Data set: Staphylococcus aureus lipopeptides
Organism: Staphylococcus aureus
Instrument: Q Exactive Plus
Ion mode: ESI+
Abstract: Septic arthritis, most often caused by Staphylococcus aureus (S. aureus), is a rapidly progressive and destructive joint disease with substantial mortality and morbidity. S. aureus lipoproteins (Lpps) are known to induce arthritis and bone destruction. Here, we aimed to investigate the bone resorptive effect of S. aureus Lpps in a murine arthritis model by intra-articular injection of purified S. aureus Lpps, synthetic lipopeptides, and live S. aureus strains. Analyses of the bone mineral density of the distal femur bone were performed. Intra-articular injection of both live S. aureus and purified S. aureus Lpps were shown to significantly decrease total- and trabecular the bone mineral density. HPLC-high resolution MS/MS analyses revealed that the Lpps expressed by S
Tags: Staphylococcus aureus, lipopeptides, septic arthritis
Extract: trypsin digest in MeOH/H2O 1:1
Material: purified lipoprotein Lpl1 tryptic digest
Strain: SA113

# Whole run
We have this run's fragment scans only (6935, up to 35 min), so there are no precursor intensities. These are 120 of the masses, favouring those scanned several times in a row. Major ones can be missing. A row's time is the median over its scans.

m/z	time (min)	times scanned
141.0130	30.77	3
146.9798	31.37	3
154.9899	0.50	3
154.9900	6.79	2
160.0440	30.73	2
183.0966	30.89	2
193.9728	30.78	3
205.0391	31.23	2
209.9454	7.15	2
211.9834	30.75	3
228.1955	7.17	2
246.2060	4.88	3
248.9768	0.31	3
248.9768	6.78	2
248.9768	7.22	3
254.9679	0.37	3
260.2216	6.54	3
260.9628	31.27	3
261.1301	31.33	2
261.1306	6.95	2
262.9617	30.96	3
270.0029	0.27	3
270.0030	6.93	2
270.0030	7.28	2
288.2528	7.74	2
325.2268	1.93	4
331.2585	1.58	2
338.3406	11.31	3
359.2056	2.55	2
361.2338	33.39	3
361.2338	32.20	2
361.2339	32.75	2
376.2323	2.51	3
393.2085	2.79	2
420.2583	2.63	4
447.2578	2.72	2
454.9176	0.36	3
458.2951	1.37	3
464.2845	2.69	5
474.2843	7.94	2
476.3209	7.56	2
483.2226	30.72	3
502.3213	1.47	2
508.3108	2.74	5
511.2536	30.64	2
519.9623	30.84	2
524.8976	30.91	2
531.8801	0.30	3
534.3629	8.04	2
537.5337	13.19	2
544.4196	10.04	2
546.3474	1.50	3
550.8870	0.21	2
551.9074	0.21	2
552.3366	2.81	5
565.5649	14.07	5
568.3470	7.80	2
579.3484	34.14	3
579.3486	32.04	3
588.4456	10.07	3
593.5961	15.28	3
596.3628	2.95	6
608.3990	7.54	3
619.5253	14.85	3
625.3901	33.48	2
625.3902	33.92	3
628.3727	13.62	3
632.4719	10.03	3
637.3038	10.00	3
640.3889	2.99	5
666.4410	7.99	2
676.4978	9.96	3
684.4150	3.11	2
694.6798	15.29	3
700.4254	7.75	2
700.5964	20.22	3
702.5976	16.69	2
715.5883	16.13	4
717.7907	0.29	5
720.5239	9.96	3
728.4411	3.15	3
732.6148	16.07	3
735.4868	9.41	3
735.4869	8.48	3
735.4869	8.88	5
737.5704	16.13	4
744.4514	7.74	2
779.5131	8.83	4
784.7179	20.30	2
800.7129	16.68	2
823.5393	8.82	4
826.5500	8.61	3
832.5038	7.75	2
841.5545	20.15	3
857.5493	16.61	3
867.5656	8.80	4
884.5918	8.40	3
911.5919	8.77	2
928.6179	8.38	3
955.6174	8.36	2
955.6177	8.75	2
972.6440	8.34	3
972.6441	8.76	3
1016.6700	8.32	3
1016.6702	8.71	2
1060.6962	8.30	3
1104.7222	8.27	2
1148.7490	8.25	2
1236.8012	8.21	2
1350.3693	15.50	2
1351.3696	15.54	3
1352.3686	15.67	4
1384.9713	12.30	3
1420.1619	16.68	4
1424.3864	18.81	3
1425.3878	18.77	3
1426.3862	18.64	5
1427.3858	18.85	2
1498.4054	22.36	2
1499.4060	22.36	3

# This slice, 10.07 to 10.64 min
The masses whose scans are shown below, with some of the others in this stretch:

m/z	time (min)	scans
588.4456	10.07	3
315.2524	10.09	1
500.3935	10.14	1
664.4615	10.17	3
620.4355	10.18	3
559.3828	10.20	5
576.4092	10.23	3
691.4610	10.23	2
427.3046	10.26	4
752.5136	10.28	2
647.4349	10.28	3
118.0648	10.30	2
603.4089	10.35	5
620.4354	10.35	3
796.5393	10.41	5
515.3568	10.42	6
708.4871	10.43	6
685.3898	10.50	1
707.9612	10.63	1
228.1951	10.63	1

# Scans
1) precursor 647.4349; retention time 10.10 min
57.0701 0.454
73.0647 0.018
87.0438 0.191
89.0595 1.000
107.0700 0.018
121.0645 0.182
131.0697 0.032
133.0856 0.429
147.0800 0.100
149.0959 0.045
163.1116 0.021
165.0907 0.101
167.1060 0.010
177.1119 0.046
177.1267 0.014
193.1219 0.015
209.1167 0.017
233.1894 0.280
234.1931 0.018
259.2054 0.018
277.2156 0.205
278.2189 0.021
The ion is C34H63O11+. Class: Benzene and substituted derivatives.
Fragment ions: 57.0701: C4H9+; 87.0438: C4H7O2+; 89.0595: C4H9O2+; 121.0645: C8H9O+; 133.0856: C6H13O3+; 147.0800: C10H11O+; 149.0959: C10H13O+; 165.0907: C10H13O2+; 177.1119: C8H17O4+; 233.1894: C16H25O+; 277.2156: C18H29O2+

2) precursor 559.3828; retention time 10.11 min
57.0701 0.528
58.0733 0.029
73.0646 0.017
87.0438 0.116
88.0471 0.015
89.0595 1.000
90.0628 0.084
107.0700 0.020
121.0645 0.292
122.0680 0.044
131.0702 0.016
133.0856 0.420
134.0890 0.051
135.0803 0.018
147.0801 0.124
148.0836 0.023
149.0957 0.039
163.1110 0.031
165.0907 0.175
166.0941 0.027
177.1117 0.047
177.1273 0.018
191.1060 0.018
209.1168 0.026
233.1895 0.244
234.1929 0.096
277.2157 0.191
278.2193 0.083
Tentatively Anapoe-X-114, CC(C)(C)CC(C)(C)c1ccc(OCCOCCOCCOCCOCCOCCOCCOCCO)cc1 (C30H54O9, [M+H]+). Class: Benzene and substituted derivatives.
Structure candidates for C30H54O9 [M+H]+, most likely first: Anapoe-X-114, CC(C)(C)CC(C)(C)c1ccc(OCCOCCOCCOCCOCCOCCOCCOCCO)cc1 0.70; none of these 0.30
Fragment ions: 57.0701: C4H9+; 87.0438: C4H7O2+; 89.0595: C4H9O2+; 121.0645: C8H9O+; 133.0856: C6H13O3+; 147.0801: C10H11O+; 165.0907: C10H13O2+; 177.1117: C8H17O4+; 233.1895: C16H25O+; 277.2157: C18H29O2+

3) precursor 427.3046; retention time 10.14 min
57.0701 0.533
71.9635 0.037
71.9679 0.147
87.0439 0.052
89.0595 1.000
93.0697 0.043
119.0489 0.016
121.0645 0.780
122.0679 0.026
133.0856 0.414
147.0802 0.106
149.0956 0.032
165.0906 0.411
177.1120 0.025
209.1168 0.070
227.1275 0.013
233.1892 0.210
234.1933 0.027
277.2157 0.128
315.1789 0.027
C24H43O6+; most likely C24H42O6 as [M+H]+. No structure assigned. Class: Benzene and substituted derivatives.
Structure candidates for C24H42O6 [M+H]+, most likely first: CC(C)(C)CC(C)(C)c1ccc(OCCOCCOCCOCCOCCO)cc1 0.52; none of these 0.48
Fragment ions: 57.0701: C4H9+; 87.0439: C4H7O2+; 93.0697: C7H9+; 121.0645: C8H9O+; 147.0802: C10H11O+; 165.0906: C10H13O2+; 209.1168: C12H17O3+; 233.1892: C16H25O+ (C8H18O5 lost); 277.2157: C18H29O2+ (C6H14O4 lost)

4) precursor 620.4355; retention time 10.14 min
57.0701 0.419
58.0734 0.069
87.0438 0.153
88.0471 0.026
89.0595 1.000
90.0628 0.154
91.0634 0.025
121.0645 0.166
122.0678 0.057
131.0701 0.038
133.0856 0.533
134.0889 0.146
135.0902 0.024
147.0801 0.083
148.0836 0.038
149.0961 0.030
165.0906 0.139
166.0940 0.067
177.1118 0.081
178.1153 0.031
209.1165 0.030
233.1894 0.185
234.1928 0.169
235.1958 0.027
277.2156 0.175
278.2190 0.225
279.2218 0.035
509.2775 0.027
C32H62NO10+; most likely C32H58O10 as [M+NH4]+. No structure assigned.
Structure candidates for C32H58O10 [M+NH4]+, most likely first: Igepal CA, CC(C)(C)CC(C)(C)c1ccc(OCCOCCOCCOCCOCCOCCOCCOCCOCCO)cc1 0.48; CCCCCCCCc1ccc(OCCOCCOCCOCCOCCOCCOCCOCCOCCO)cc1 0.10; none of these 0.42
Fragment ions: 57.0701: C4H9+; 87.0438: C4H7O2+; 89.0595: C4H9O2+; 121.0645: C8H9O+; 133.0856: C6H13O3+; 147.0801: C10H11O+; 165.0906: C10H13O2+; 177.1118: C8H17O4+; 233.1894: C16H25O+; 277.2156: C18H29O2+

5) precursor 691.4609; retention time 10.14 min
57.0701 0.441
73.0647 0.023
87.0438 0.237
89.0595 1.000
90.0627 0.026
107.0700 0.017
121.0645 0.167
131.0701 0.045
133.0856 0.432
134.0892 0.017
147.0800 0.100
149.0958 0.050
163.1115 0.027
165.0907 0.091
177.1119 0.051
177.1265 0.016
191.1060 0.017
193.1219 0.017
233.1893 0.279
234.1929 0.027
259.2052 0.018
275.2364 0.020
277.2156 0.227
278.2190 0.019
Tentatively Octoxynol-11, CC(C)(C)CC(C)(C)c1ccc(OCCOCCOCCOCCOCCOCCOCCOCCOCCOCCOCCO)cc1 (C36H66O12, [M+H]+). Class: Benzene and substituted derivatives.
Structure candidates for C36H66O12 [M+H]+, most likely first: Octoxynol-11, CC(C)(C)CC(C)(C)c1ccc(OCCOCCOCCOCCOCCOCCOCCOCCOCCOCCOCCO)cc1 0.53; CCCCCCCCc1ccc(OCCOCCOCCOCCOCCOCCOCCOCCOCCOCCOCCO)cc1 0.05; none of these 0.42
Fragment ions: 57.0701: C4H9+; 87.0438: C4H7O2+; 89.0595: C4H9O2+; 121.0645: C8H9O+; 131.0701: C6H11O3+; 133.0856: C6H13O3+; 147.0800: C10H11O+; 149.0958: C10H13O+; 165.0907: C10H13O2+; 177.1119: C8H17O4+; 233.1893: C16H25O+; 277.2156: C18H29O2+

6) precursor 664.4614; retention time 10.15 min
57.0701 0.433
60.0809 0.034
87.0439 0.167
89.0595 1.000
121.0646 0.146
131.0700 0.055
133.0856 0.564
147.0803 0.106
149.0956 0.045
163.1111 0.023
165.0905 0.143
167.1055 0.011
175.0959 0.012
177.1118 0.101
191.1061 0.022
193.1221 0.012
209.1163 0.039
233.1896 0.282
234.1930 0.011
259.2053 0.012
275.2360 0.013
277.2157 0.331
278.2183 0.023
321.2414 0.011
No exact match. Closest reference: Nonoxynol-9, CCCCCCCCCc1ccc(OCCOCCOCCOCCOCCOCCOCCOCCOCCO)cc1 ([M+NH4]+ 634.4525), shifted by +30.0106 (+CH2O). Likely C34H62O11, observed as [M+NH4]+. The scaffold is a hypothesis.
Fragment ions: 57.0701: C4H9+; 87.0439: C4H7O2+; 89.0595: C4H9O2+; 121.0646: C8H9O+; 131.0700: C6H11O3+; 133.0856: C6H13O3+; 147.0803: C10H11O+; 149.0956: C10H13O+; 163.1111: C11H15O+; 165.0905: C10H13O2+; 175.0959: C8H15O4+; 177.1118: C8H17O4+; 191.1061: C12H15O2+; 193.1221: C12H17O2+; 209.1163: C12H17O3+; 277.2157: C18H29O2+; 321.2414: C20H33O3+

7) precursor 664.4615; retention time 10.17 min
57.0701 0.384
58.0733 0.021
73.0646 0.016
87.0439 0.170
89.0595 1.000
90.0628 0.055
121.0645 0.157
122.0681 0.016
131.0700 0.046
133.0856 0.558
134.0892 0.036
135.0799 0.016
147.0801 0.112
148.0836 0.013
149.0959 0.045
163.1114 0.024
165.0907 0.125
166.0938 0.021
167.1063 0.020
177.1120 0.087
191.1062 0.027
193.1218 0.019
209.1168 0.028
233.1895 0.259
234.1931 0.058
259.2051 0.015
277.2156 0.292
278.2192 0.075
C34H66NO11+; most likely C34H62O11 as [M+NH4]+. No structure assigned.
Structure candidates for C34H62O11 [M+NH4]+, most likely first: Oxtoxynol-10, CC(C)(C)CC(C)(C)c1ccc(OCCOCCOCCOCCOCCOCCOCCOCCOCCOCCO)cc1 0.48; CCCCCCCCc1ccc(OCCOCCOCCOCCOCCOCCOCCOCCOCCOCCO)cc1 0.10; none of these 0.42
Fragment ions: 57.0701: C4H9+; 87.0439: C4H7O2+; 89.0595: C4H9O2+; 121.0645: C8H9O+; 131.0700: C6H11O3+; 133.0856: C6H13O3+; 147.0801: C10H11O+; 149.0959: C10H13O+; 165.0907: C10H13O2+; 177.1120: C8H17O4+; 233.1895: C16H25O+; 277.2156: C18H29O2+

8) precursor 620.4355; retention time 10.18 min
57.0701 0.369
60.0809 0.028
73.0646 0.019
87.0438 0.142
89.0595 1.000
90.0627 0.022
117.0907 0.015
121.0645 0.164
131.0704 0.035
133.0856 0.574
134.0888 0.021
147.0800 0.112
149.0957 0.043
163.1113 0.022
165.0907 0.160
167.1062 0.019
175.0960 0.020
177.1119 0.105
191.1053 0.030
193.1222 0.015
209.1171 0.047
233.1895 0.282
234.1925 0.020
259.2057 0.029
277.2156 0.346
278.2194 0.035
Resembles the [M+NH4]+ spectrum of Nonoxynol-9 (CCCCCCCCCc1ccc(OCCOCCOCCOCCOCCOCCOCCOCCOCCO)cc1, m/z 634.4525); the precursor differs by -CH2. So [M+NH4]+ of C32H58O10. Probably one CH2 fewer (demethylated form or lower homolog); the site is not known. The link is tentative.
Fragment ions: 57.0701: C4H9+; 87.0438: C4H7O2+; 89.0595: C4H9O2+; 121.0645: C8H9O+; 131.0704: C6H11O3+; 133.0856: C6H13O3+; 147.0800: C10H11O+; 149.0957: C10H13O+; 163.1113: C11H15O+; 165.0907: C10H13O2+; 175.0960: C8H15O4+; 177.1119: C8H17O4+; 191.1053: C12H15O2+; 193.1222: C12H17O2+; 209.1171: C12H17O3+; 233.1895: C16H25O+; 259.2057: C18H27O+; 277.2156: C18H29O2+

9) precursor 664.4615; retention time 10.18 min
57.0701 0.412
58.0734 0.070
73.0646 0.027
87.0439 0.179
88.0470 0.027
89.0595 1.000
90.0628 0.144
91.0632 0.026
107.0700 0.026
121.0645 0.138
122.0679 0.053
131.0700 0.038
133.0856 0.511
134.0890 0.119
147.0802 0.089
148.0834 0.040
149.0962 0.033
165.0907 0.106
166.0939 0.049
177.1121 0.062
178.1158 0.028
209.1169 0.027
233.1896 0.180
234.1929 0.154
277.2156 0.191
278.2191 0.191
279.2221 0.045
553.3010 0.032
C34H66NO11+; most likely C34H62O11 as [M+NH4]+. No structure assigned.
Structure candidates for C34H62O11 [M+NH4]+, most likely first: Oxtoxynol-10, CC(C)(C)CC(C)(C)c1ccc(OCCOCCOCCOCCOCCOCCOCCOCCOCCOCCO)cc1 0.48; CCCCCCCCc1ccc(OCCOCCOCCOCCOCCOCCOCCOCCOCCOCCO)cc1 0.10; none of these 0.42
Fragment ions: 57.0701: C4H9+; 87.0439: C4H7O2+; 89.0595: C4H9O2+; 121.0645: C8H9O+; 133.0856: C6H13O3+; 147.0802: C10H11O+; 165.0907: C10H13O2+; 177.1121: C8H17O4+; 233.1896: C16H25O+; 277.2156: C18H29O2+

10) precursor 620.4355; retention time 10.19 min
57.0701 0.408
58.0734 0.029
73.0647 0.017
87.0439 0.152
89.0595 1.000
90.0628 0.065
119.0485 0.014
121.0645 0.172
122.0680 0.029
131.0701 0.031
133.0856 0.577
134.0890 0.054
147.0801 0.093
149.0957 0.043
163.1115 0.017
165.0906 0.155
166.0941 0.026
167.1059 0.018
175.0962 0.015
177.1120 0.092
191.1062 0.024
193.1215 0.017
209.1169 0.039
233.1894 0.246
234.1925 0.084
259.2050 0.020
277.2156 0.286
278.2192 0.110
Level 3: related to the [M+NH4]+ ion of Nonoxynol-9, CCCCCCCCCc1ccc(OCCOCCOCCOCCOCCOCCOCCOCCOCCO)cc1, with -CH2 (-14.0157 Da). That gives C32H58O10 ([M+NH4]+). Probably one CH2 fewer (demethylated form or lower homolog); the site is not known. The link is tentative.
Fragment ions: 57.0701: C4H9+; 87.0439: C4H7O2+; 89.0595: C4H9O2+; 119.0485: C8H7O+; 121.0645: C8H9O+; 131.0701: C6H11O3+; 133.0856: C6H13O3+; 147.0801: C10H11O+; 149.0957: C10H13O+; 163.1115: C11H15O+; 165.0906: C10H13O2+; 175.0962: C8H15O4+; 177.1120: C8H17O4+; 191.1062: C12H15O2+; 193.1215: C12H17O2+; 209.1169: C12H17O3+; 233.1894: C16H25O+; 259.2050: C18H27O+; 277.2156: C18H29O2+

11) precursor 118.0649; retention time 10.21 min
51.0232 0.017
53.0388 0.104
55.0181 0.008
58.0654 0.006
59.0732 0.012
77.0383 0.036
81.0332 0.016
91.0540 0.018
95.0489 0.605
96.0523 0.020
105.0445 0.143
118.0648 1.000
Ion formula probably C8H8N+.

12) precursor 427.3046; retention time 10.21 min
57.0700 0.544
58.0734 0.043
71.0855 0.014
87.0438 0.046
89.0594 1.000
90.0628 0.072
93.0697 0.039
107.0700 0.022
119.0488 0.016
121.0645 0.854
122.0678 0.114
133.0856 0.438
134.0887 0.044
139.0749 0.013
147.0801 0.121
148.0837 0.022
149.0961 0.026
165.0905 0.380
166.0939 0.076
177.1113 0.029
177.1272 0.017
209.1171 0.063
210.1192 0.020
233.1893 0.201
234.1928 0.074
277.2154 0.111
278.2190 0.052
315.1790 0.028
C24H43O6+; most likely C24H42O6 as [M+H]+. No structure assigned. Class: Benzene and substituted derivatives.
Structure candidates for C24H42O6 [M+H]+, most likely first: CC(C)(C)CC(C)(C)c1ccc(OCCOCCOCCOCCOCCO)cc1 0.52; none of these 0.48
Fragment ions: 57.0700: C4H9+; 87.0438: C4H7O2+; 121.0645: C8H9O+; 147.0801: C10H11O+; 165.0905: C10H13O2+; 209.1171: C12H17O3+; 233.1893: C16H25O+ (C8H18O5 lost); 277.2154: C18H29O2+ (C6H14O4 lost)

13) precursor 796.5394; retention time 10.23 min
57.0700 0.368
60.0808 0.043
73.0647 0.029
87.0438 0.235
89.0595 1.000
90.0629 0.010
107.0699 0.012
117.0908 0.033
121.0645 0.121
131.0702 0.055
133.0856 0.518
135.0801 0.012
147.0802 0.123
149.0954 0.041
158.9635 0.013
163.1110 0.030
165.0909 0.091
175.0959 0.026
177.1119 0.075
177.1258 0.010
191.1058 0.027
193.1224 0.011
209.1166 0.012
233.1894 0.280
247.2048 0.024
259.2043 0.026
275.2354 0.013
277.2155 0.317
C40H78NO14+; most likely C40H74O14 as [M+NH4]+. No structure assigned. Class: Benzene and substituted derivatives.
Structure candidates for C40H74O14 [M+NH4]+, most likely first: Triton X-100.13, CC(C)(C)CC(C)(C)c1ccc(OCCOCCOCCOCCOCCOCCOCCOCCOCCOCCOCCOCCOCCO)cc1 0.48; CCCCCCCCc1ccc(OCCOCCOCCOCCOCCOCCOCCOCCOCCOCCOCCOCCOCCO)cc1 0.15; none of these 0.37
Fragment ions: 57.0700: C4H9+; 87.0438: C4H7O2+; 89.0595: C4H9O2+; 121.0645: C8H9O+; 131.0702: C6H11O3+; 133.0856: C6H13O3+; 147.0802: C10H11O+; 149.0954: C10H13O+; 165.0909: C10H13O2+; 177.1119: C8H17O4+; 233.1894: C16H25O+; 277.2155: C18H29O2+

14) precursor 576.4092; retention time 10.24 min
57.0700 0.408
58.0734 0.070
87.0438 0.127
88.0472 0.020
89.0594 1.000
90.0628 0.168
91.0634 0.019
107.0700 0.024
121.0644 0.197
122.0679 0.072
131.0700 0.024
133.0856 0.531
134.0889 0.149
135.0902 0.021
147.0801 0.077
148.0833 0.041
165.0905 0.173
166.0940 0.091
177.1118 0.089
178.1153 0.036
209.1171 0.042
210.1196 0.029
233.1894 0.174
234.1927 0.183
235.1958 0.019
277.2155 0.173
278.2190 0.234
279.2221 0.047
Likely Anapoe-X-114, CC(C)(C)CC(C)(C)c1ccc(OCCOCCOCCOCCOCCOCCOCCOCCO)cc1 (C30H54O9, [M+NH4]+). Class: Benzene and substituted derivatives.
Structure candidates for C30H54O9 [M+NH4]+, most likely first: Anapoe-X-114, CC(C)(C)CC(C)(C)c1ccc(OCCOCCOCCOCCOCCOCCOCCOCCO)cc1 0.71; none of these 0.29
Fragment ions: 57.0700: C4H9+; 87.0438: C4H7O2+; 89.0594: C4H9O2+; 121.0644: C8H9O+; 133.0856: C6H13O3+; 147.0801: C10H11O+; 165.0905: C10H13O2+; 177.1118: C8H17O4+; 209.1171: C12H17O3+; 233.1894: C16H25O+; 277.2155: C18H29O2+

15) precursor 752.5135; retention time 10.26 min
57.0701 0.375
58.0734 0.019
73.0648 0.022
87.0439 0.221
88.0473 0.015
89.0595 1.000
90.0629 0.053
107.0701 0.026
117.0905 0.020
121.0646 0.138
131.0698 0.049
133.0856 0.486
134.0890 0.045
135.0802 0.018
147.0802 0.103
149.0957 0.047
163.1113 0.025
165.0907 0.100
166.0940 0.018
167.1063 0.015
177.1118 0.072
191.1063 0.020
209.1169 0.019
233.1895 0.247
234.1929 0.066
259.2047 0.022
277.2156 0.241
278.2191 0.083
Likely CC(C)(C)CC(C)(C)c1ccc(OCCOCCOCCOCCOCCOCCOCCOCCOCCOCCOCCOCCO)cc1 (C38H70O13, [M+NH4]+). Class: Benzene and substituted derivatives.
Structure candidates for C38H70O13 [M+NH4]+, most likely first: CC(C)(C)CC(C)(C)c1ccc(OCCOCCOCCOCCOCCOCCOCCOCCOCCOCCOCCOCCO)cc1 0.75; CCCCCCCCc1ccc(OCCOCCOCCOCCOCCOCCOCCOCCOCCOCCOCCOCCO)cc1 0.04; none of these 0.21
Fragment ions: 57.0701: C4H9+; 87.0439: C4H7O2+; 89.0595: C4H9O2+; 121.0646: C8H9O+; 131.0698: C6H11O3+; 133.0856: C6H13O3+; 147.0802: C10H11O+; 149.0957: C10H13O+; 165.0907: C10H13O2+; 177.1118: C8H17O4+; 233.1895: C16H25O+; 277.2156: C18H29O2+

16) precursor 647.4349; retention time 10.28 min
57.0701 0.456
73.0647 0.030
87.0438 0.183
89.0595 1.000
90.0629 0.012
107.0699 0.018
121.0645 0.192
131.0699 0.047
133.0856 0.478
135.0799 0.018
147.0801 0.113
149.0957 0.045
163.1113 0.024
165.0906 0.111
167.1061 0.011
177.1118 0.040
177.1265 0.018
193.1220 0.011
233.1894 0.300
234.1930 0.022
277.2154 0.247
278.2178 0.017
The ion is C34H63O11+. Class: Benzene and substituted derivatives.
Fragment ions: 57.0701: C4H9+; 87.0438: C4H7O2+; 89.0595: C4H9O2+; 121.0645: C8H9O+; 131.0699: C6H11O3+; 133.0856: C6H13O3+; 147.0801: C10H11O+; 149.0957: C10H13O+; 165.0906: C10H13O2+; 233.1894: C16H25O+; 277.2154: C18H29O2+

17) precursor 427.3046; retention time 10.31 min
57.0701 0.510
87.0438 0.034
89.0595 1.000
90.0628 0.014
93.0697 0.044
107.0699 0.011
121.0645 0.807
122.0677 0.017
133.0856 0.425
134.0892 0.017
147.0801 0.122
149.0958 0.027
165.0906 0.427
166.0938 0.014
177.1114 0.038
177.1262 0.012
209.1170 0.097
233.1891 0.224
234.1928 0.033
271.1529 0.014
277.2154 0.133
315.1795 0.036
C24H43O6+; most likely C24H42O6 as [M+H]+. No structure assigned. Class: Benzene and substituted derivatives.
Structure candidates for C24H42O6 [M+H]+, most likely first: CC(C)(C)CC(C)(C)c1ccc(OCCOCCOCCOCCOCCO)cc1 0.53; none of these 0.47
Fragment ions: 57.0701: C4H9+; 93.0697: C7H9+; 121.0645: C8H9O+; 147.0801: C10H11O+; 165.0906: C10H13O2+; 209.1170: C12H17O3+; 233.1891: C16H25O+ (C8H18O5 lost); 277.2154: C18H29O2+ (C6H14O4 lost)

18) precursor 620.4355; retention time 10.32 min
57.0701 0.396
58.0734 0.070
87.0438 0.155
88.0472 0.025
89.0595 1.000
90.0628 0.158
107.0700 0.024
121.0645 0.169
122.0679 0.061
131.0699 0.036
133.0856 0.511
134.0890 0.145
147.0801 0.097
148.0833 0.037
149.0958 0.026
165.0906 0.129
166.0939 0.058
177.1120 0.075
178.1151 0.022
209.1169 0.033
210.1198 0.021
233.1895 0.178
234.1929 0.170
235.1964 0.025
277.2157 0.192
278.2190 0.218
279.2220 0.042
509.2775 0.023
Level 3: related to the [M+NH4]+ ion of Nonoxynol-9, CCCCCCCCCc1ccc(OCCOCCOCCOCCOCCOCCOCCOCCOCCO)cc1, with -CH2 (-14.0157 Da). Likely C32H58O10, observed as [M+NH4]+. The scaffold is a hypothesis.
Fragment ions: 57.0701: C4H9+; 87.0438: C4H7O2+; 89.0595: C4H9O2+; 107.0700: C4H11O3+; 121.0645: C8H9O+; 131.0699: C6H11O3+; 133.0856: C6H13O3+; 147.0801: C10H11O+; 149.0958: C10H13O+; 165.0906: C10H13O2+; 177.1120: C8H17O4+; 209.1169: C12H17O3+; 233.1895: C16H25O+; 277.2157: C18H29O2+

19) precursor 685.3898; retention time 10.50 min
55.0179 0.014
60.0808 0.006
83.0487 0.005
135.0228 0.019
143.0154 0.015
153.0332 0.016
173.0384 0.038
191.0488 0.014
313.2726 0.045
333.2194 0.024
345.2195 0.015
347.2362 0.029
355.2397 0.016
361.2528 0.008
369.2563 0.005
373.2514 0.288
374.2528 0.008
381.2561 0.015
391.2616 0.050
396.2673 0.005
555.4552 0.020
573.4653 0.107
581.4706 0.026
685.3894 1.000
C34H62KO11+; most likely C34H62O11 as [M+K]+. No structure assigned. Another ion of the same compound would help confirm this.
Fragment ions: 55.0179: C3H3O+; 313.2726: C19H37O3+; 333.2194: C24H29O+; 345.2195: C25H29O+; 347.2362: C25H31O+; 373.2514: C27H33O+; 685.3894: C34H62KO11+ precursor

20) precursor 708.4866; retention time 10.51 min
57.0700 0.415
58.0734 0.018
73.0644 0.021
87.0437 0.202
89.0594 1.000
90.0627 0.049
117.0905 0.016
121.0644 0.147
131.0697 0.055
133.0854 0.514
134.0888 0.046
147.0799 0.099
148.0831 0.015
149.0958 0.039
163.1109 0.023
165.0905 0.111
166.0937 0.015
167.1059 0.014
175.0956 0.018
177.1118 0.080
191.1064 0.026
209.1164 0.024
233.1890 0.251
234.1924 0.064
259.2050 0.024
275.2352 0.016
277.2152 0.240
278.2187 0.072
Likely Octoxynol-11, CC(C)(C)CC(C)(C)c1ccc(OCCOCCOCCOCCOCCOCCOCCOCCOCCOCCOCCO)cc1 (C36H66O12, [M+NH4]+). Class: Benzene and substituted derivatives.
Structure candidates for C36H66O12 [M+NH4]+, most likely first: Octoxynol-11, CC(C)(C)CC(C)(C)c1ccc(OCCOCCOCCOCCOCCOCCOCCOCCOCCOCCOCCO)cc1 0.76; CCCCCCCCc1ccc(OCCOCCOCCOCCOCCOCCOCCOCCOCCOCCOCCO)cc1 0.03; none of these 0.21
Fragment ions: 57.0700: C4H9+; 87.0437: C4H7O2+; 89.0594: C4H9O2+; 121.0644: C8H9O+; 131.0697: C6H11O3+; 133.0854: C6H13O3+; 147.0799: C10H11O+; 165.0905: C10H13O2+; 177.1118: C8H17O4+; 233.1890: C16H25O+; 277.2152: C18H29O2+

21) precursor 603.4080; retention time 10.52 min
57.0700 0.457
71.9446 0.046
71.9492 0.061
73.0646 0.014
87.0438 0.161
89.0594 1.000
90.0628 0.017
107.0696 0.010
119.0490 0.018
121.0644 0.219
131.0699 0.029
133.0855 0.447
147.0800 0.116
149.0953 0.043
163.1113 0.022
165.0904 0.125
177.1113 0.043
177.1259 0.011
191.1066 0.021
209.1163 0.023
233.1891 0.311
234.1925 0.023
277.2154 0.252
Tentatively Igepal CA, CC(C)(C)CC(C)(C)c1ccc(OCCOCCOCCOCCOCCOCCOCCOCCOCCO)cc1 (C32H58O10, [M+H]+). Class: Benzene and substituted derivatives.
Structure candidates for C32H58O10 [M+H]+, most likely first: Igepal CA, CC(C)(C)CC(C)(C)c1ccc(OCCOCCOCCOCCOCCOCCOCCOCCOCCO)cc1 0.57; none of these 0.43
Fragment ions: 57.0700: C4H9+; 87.0438: C4H7O2+; 89.0594: C4H9O2+; 121.0644: C8H9O+; 133.0855: C6H13O3+; 147.0800: C10H11O+; 149.0953: C10H13O+; 165.0904: C10H13O2+; 177.1113: C8H17O4+; 233.1891: C16H25O+; 277.2154: C18H29O2+

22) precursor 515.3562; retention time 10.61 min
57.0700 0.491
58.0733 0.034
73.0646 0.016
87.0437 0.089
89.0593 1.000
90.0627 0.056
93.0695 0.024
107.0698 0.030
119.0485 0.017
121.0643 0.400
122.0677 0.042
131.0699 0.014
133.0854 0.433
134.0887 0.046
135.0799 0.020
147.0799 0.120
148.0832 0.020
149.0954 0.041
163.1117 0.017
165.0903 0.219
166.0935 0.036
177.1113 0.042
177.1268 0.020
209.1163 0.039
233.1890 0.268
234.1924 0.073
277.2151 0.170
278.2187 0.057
Likely CC(C)(C)CC(C)(C)c1ccc(OCCOCCOCCOCCOCCOCCOCCO)cc1 (C28H50O8, [M+H]+). Class: Benzene and substituted derivatives.
Structure candidates for C28H50O8 [M+H]+, most likely first: CC(C)(C)CC(C)(C)c1ccc(OCCOCCOCCOCCOCCOCCOCCO)cc1 0.72; none of these 0.28
Fragment ions: 57.0700: C4H9+; 87.0437: C4H7O2+; 121.0643: C8H9O+; 147.0799: C10H11O+; 149.0954: C10H13O+; 165.0903: C10H13O2+; 233.1890: C16H25O+; 277.2151: C18H29O2+

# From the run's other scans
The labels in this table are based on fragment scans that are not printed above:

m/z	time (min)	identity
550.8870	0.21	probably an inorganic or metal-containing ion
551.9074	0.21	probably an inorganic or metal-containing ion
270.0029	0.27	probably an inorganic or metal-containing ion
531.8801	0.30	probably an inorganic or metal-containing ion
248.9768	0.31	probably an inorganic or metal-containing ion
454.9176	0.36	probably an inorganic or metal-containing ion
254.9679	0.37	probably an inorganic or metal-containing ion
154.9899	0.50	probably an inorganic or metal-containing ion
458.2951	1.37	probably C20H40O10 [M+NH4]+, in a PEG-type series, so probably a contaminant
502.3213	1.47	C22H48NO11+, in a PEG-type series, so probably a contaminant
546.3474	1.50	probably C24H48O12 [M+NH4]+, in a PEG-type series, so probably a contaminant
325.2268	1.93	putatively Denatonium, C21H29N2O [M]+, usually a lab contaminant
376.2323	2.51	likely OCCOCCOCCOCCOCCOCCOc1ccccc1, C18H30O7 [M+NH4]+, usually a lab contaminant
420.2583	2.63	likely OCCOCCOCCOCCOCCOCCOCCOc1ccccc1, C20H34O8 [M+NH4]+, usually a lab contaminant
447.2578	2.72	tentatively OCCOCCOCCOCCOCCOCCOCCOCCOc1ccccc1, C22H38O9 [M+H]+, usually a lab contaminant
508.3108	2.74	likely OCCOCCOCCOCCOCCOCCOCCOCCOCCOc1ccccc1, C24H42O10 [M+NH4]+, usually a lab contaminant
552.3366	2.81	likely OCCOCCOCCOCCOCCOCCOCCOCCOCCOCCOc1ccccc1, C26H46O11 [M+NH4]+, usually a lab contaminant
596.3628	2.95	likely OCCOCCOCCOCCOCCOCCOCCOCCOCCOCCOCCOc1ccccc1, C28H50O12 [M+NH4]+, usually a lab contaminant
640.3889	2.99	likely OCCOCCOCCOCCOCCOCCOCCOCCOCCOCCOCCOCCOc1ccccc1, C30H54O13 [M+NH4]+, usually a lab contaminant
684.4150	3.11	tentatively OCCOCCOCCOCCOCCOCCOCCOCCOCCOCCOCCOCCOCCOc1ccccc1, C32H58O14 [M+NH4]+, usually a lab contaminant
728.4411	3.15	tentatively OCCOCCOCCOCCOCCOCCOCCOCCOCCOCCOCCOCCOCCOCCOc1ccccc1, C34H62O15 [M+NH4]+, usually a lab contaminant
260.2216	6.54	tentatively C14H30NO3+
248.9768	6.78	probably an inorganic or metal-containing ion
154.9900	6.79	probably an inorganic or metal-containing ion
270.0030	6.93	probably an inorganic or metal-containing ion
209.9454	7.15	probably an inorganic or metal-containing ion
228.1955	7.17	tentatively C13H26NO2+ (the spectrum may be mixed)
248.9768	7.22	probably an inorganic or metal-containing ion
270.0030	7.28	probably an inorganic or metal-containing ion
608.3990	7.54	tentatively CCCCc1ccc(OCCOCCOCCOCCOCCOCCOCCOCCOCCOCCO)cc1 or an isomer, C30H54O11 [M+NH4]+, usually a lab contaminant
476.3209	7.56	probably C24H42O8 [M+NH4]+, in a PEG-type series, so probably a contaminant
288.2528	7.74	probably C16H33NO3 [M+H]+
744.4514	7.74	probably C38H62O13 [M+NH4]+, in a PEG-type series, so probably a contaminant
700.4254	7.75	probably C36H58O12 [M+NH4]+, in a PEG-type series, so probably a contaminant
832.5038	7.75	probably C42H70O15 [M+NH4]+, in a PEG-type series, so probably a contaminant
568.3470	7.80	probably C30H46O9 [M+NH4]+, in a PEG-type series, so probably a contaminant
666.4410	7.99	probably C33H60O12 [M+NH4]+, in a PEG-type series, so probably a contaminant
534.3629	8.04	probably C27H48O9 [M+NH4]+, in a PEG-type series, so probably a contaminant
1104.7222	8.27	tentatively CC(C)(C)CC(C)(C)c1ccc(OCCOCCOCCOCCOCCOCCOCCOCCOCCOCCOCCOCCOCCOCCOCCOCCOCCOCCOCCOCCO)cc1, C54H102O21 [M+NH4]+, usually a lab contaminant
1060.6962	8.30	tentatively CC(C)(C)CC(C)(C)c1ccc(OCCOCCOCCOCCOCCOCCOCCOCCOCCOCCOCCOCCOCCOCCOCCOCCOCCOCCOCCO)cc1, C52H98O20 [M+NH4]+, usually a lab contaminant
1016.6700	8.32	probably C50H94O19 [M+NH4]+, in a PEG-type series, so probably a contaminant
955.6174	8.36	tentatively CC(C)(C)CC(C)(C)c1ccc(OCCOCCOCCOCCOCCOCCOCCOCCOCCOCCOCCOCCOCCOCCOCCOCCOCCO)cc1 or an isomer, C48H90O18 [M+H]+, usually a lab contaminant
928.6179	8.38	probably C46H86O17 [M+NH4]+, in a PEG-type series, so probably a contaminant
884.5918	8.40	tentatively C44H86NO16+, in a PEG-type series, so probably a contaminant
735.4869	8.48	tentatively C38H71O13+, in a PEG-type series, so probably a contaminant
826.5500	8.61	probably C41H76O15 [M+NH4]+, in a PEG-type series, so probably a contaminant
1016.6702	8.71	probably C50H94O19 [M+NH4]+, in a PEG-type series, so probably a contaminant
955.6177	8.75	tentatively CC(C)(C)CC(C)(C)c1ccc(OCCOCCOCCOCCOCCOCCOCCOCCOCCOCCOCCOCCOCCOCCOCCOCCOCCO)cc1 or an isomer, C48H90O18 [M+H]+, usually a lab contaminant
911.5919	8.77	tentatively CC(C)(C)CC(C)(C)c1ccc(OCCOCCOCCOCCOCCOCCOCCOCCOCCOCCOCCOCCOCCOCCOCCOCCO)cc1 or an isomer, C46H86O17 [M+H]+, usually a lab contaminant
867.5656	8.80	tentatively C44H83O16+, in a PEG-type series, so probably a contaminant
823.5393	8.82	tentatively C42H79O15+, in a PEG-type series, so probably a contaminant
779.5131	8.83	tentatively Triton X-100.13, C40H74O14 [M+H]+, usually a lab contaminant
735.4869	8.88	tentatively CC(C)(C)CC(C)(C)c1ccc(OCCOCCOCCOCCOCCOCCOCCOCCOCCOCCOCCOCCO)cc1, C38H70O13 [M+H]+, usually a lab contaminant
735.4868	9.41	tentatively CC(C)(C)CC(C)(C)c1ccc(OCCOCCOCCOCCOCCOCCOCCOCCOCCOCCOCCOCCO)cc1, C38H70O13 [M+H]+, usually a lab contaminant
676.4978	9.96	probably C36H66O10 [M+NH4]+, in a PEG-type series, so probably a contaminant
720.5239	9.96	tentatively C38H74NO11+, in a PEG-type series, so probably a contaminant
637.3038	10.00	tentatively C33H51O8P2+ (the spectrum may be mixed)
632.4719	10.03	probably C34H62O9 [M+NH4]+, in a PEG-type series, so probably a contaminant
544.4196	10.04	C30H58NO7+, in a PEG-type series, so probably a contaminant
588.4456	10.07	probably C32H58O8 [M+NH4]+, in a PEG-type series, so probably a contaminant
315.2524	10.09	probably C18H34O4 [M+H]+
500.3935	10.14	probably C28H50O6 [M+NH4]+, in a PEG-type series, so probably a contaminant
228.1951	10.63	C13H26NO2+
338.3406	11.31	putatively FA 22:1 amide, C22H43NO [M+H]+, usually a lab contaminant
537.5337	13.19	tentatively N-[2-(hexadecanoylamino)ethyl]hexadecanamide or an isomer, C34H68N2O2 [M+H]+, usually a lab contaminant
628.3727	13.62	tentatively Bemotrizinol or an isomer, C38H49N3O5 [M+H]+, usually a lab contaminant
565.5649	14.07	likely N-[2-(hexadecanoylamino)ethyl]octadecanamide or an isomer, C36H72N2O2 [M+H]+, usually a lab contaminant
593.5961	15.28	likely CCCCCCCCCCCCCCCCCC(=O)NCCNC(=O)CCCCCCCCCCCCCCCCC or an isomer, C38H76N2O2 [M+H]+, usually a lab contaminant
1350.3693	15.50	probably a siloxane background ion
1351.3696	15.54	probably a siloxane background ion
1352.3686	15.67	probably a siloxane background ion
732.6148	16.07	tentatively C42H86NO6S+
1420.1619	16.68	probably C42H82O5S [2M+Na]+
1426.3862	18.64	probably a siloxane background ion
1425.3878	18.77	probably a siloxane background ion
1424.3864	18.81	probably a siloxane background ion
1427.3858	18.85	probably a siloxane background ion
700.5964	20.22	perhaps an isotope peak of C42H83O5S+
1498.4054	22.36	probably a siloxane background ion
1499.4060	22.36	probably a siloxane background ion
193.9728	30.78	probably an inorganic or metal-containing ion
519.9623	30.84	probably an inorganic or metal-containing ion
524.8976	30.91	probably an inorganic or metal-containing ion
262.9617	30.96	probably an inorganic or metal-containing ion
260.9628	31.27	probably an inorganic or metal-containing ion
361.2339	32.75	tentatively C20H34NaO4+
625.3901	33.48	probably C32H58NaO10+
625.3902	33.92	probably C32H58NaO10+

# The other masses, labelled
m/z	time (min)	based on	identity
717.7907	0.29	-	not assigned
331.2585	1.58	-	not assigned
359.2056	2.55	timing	probably [M+H]+ of the molecule that gives 376.2323 (likely OCCOCCOCCOCCOCCOCCOc1ccccc1), usually a lab contaminant
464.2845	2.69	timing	probably [M+NH4]+ of the molecule that gives 447.2578 (tentatively OCCOCCOCCOCCOCCOCCOCCOCCOc1ccccc1), usually a lab contaminant
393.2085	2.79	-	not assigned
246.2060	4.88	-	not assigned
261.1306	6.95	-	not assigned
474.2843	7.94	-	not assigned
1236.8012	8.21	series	likely a PEG-type polymer or detergent, in a series 44.026 Da apart in neutral mass
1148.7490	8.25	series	likely a PEG-type polymer or detergent, in a series 44.026 Da apart in neutral mass
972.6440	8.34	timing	probably [M+NH4]+ of the molecule that gives 955.6174 (C48H90O18), usually a lab contaminant
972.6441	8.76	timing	probably [M+NH4]+ of the molecule that gives 955.6177 (C48H90O18), usually a lab contaminant
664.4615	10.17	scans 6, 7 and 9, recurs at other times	probably C34H62O11 [M+NH4]+ (perhaps background, or a peak's tail)
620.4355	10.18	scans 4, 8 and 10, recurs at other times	probably C32H58O10 [M+NH4]+ (perhaps background, or a peak's tail)
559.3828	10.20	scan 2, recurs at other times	tentatively Anapoe-X-114, C30H54O9 [M+H]+, usually a lab contaminant (perhaps background, or a peak's tail)
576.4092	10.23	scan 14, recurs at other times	likely Anapoe-X-114, C30H54O9 [M+NH4]+, usually a lab contaminant (perhaps background, or a peak's tail)
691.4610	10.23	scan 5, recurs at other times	tentatively Octoxynol-11, C36H66O12 [M+H]+, usually a lab contaminant (perhaps background, or a peak's tail)
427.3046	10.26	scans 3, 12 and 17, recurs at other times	probably C24H42O6 [M+H]+ (perhaps background, or a peak's tail)
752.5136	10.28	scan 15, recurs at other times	likely CC(C)(C)CC(C)(C)c1ccc(OCCOCCOCCOCCOCCOCCOCCOCCOCCOCCOCCOCCO)cc1, C38H70O13 [M+NH4]+, usually a lab contaminant (perhaps background, or a peak's tail)
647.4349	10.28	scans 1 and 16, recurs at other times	C34H63O11+ (perhaps background, or a peak's tail)
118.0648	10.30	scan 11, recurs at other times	tentatively C8H8N+ (perhaps background, or a peak's tail)
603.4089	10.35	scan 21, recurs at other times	tentatively Igepal CA, C32H58O10 [M+H]+, usually a lab contaminant (perhaps background, or a peak's tail)
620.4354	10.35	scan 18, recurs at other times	probably C32H58O10 [M+NH4]+ (perhaps background, or a peak's tail)
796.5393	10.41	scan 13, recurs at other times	probably C40H74O14 [M+NH4]+ (perhaps background, or a peak's tail)
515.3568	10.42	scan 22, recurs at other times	likely CC(C)(C)CC(C)(C)c1ccc(OCCOCCOCCOCCOCCOCCOCCO)cc1, C28H50O8 [M+H]+, usually a lab contaminant (perhaps background, or a peak's tail)
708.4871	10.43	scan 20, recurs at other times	likely Octoxynol-11, C36H66O12 [M+NH4]+, usually a lab contaminant (perhaps background, or a peak's tail)
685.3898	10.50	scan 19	probably C34H62O11 [M+K]+
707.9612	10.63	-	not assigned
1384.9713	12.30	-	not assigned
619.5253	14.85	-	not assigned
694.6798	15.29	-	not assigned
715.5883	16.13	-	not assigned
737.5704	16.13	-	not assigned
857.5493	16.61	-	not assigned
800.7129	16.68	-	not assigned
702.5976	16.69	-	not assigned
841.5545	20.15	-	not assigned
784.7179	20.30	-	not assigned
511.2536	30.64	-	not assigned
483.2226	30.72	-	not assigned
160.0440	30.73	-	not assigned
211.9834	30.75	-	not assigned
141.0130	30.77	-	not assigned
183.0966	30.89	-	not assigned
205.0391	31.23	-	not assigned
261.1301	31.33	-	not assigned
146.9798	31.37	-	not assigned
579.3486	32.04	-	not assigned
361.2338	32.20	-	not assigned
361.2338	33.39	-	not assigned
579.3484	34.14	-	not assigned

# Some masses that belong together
- At 2.51 min, 2 masses probably come from one molecule, likely OCCOCCOCCOCCOCCOCCOc1ccccc1 (C18H30O7), usually a lab contaminant: 376.2323 [M+NH4]+ and 359.2056 [M+H]+.
- At 2.72 min, 2 masses probably come from one molecule, tentatively OCCOCCOCCOCCOCCOCCOCCOCCOc1ccccc1 (C22H38O9), usually a lab contaminant: 447.2578 [M+H]+ and 464.2845 [M+NH4]+.
- At 8.36 min, 2 masses probably come from one molecule, tentatively CC(C)(C)CC(C)(C)c1ccc(OCCOCCOCCOCCOCCOCCOCCOCCOCCOCCOCCOCCOCCOCCOCCOCCOCCO)cc1 or an isomer (C48H90O18), usually a lab contaminant: 955.6174 [M+H]+ and 972.6440 [M+NH4]+.
- At 8.75 min, 2 masses probably come from one molecule, tentatively CC(C)(C)CC(C)(C)c1ccc(OCCOCCOCCOCCOCCOCCOCCOCCOCCOCCOCCOCCOCCOCCOCCOCCOCCO)cc1 or an isomer (C48H90O18), usually a lab contaminant: 955.6177 [M+H]+ and 972.6441 [M+NH4]+.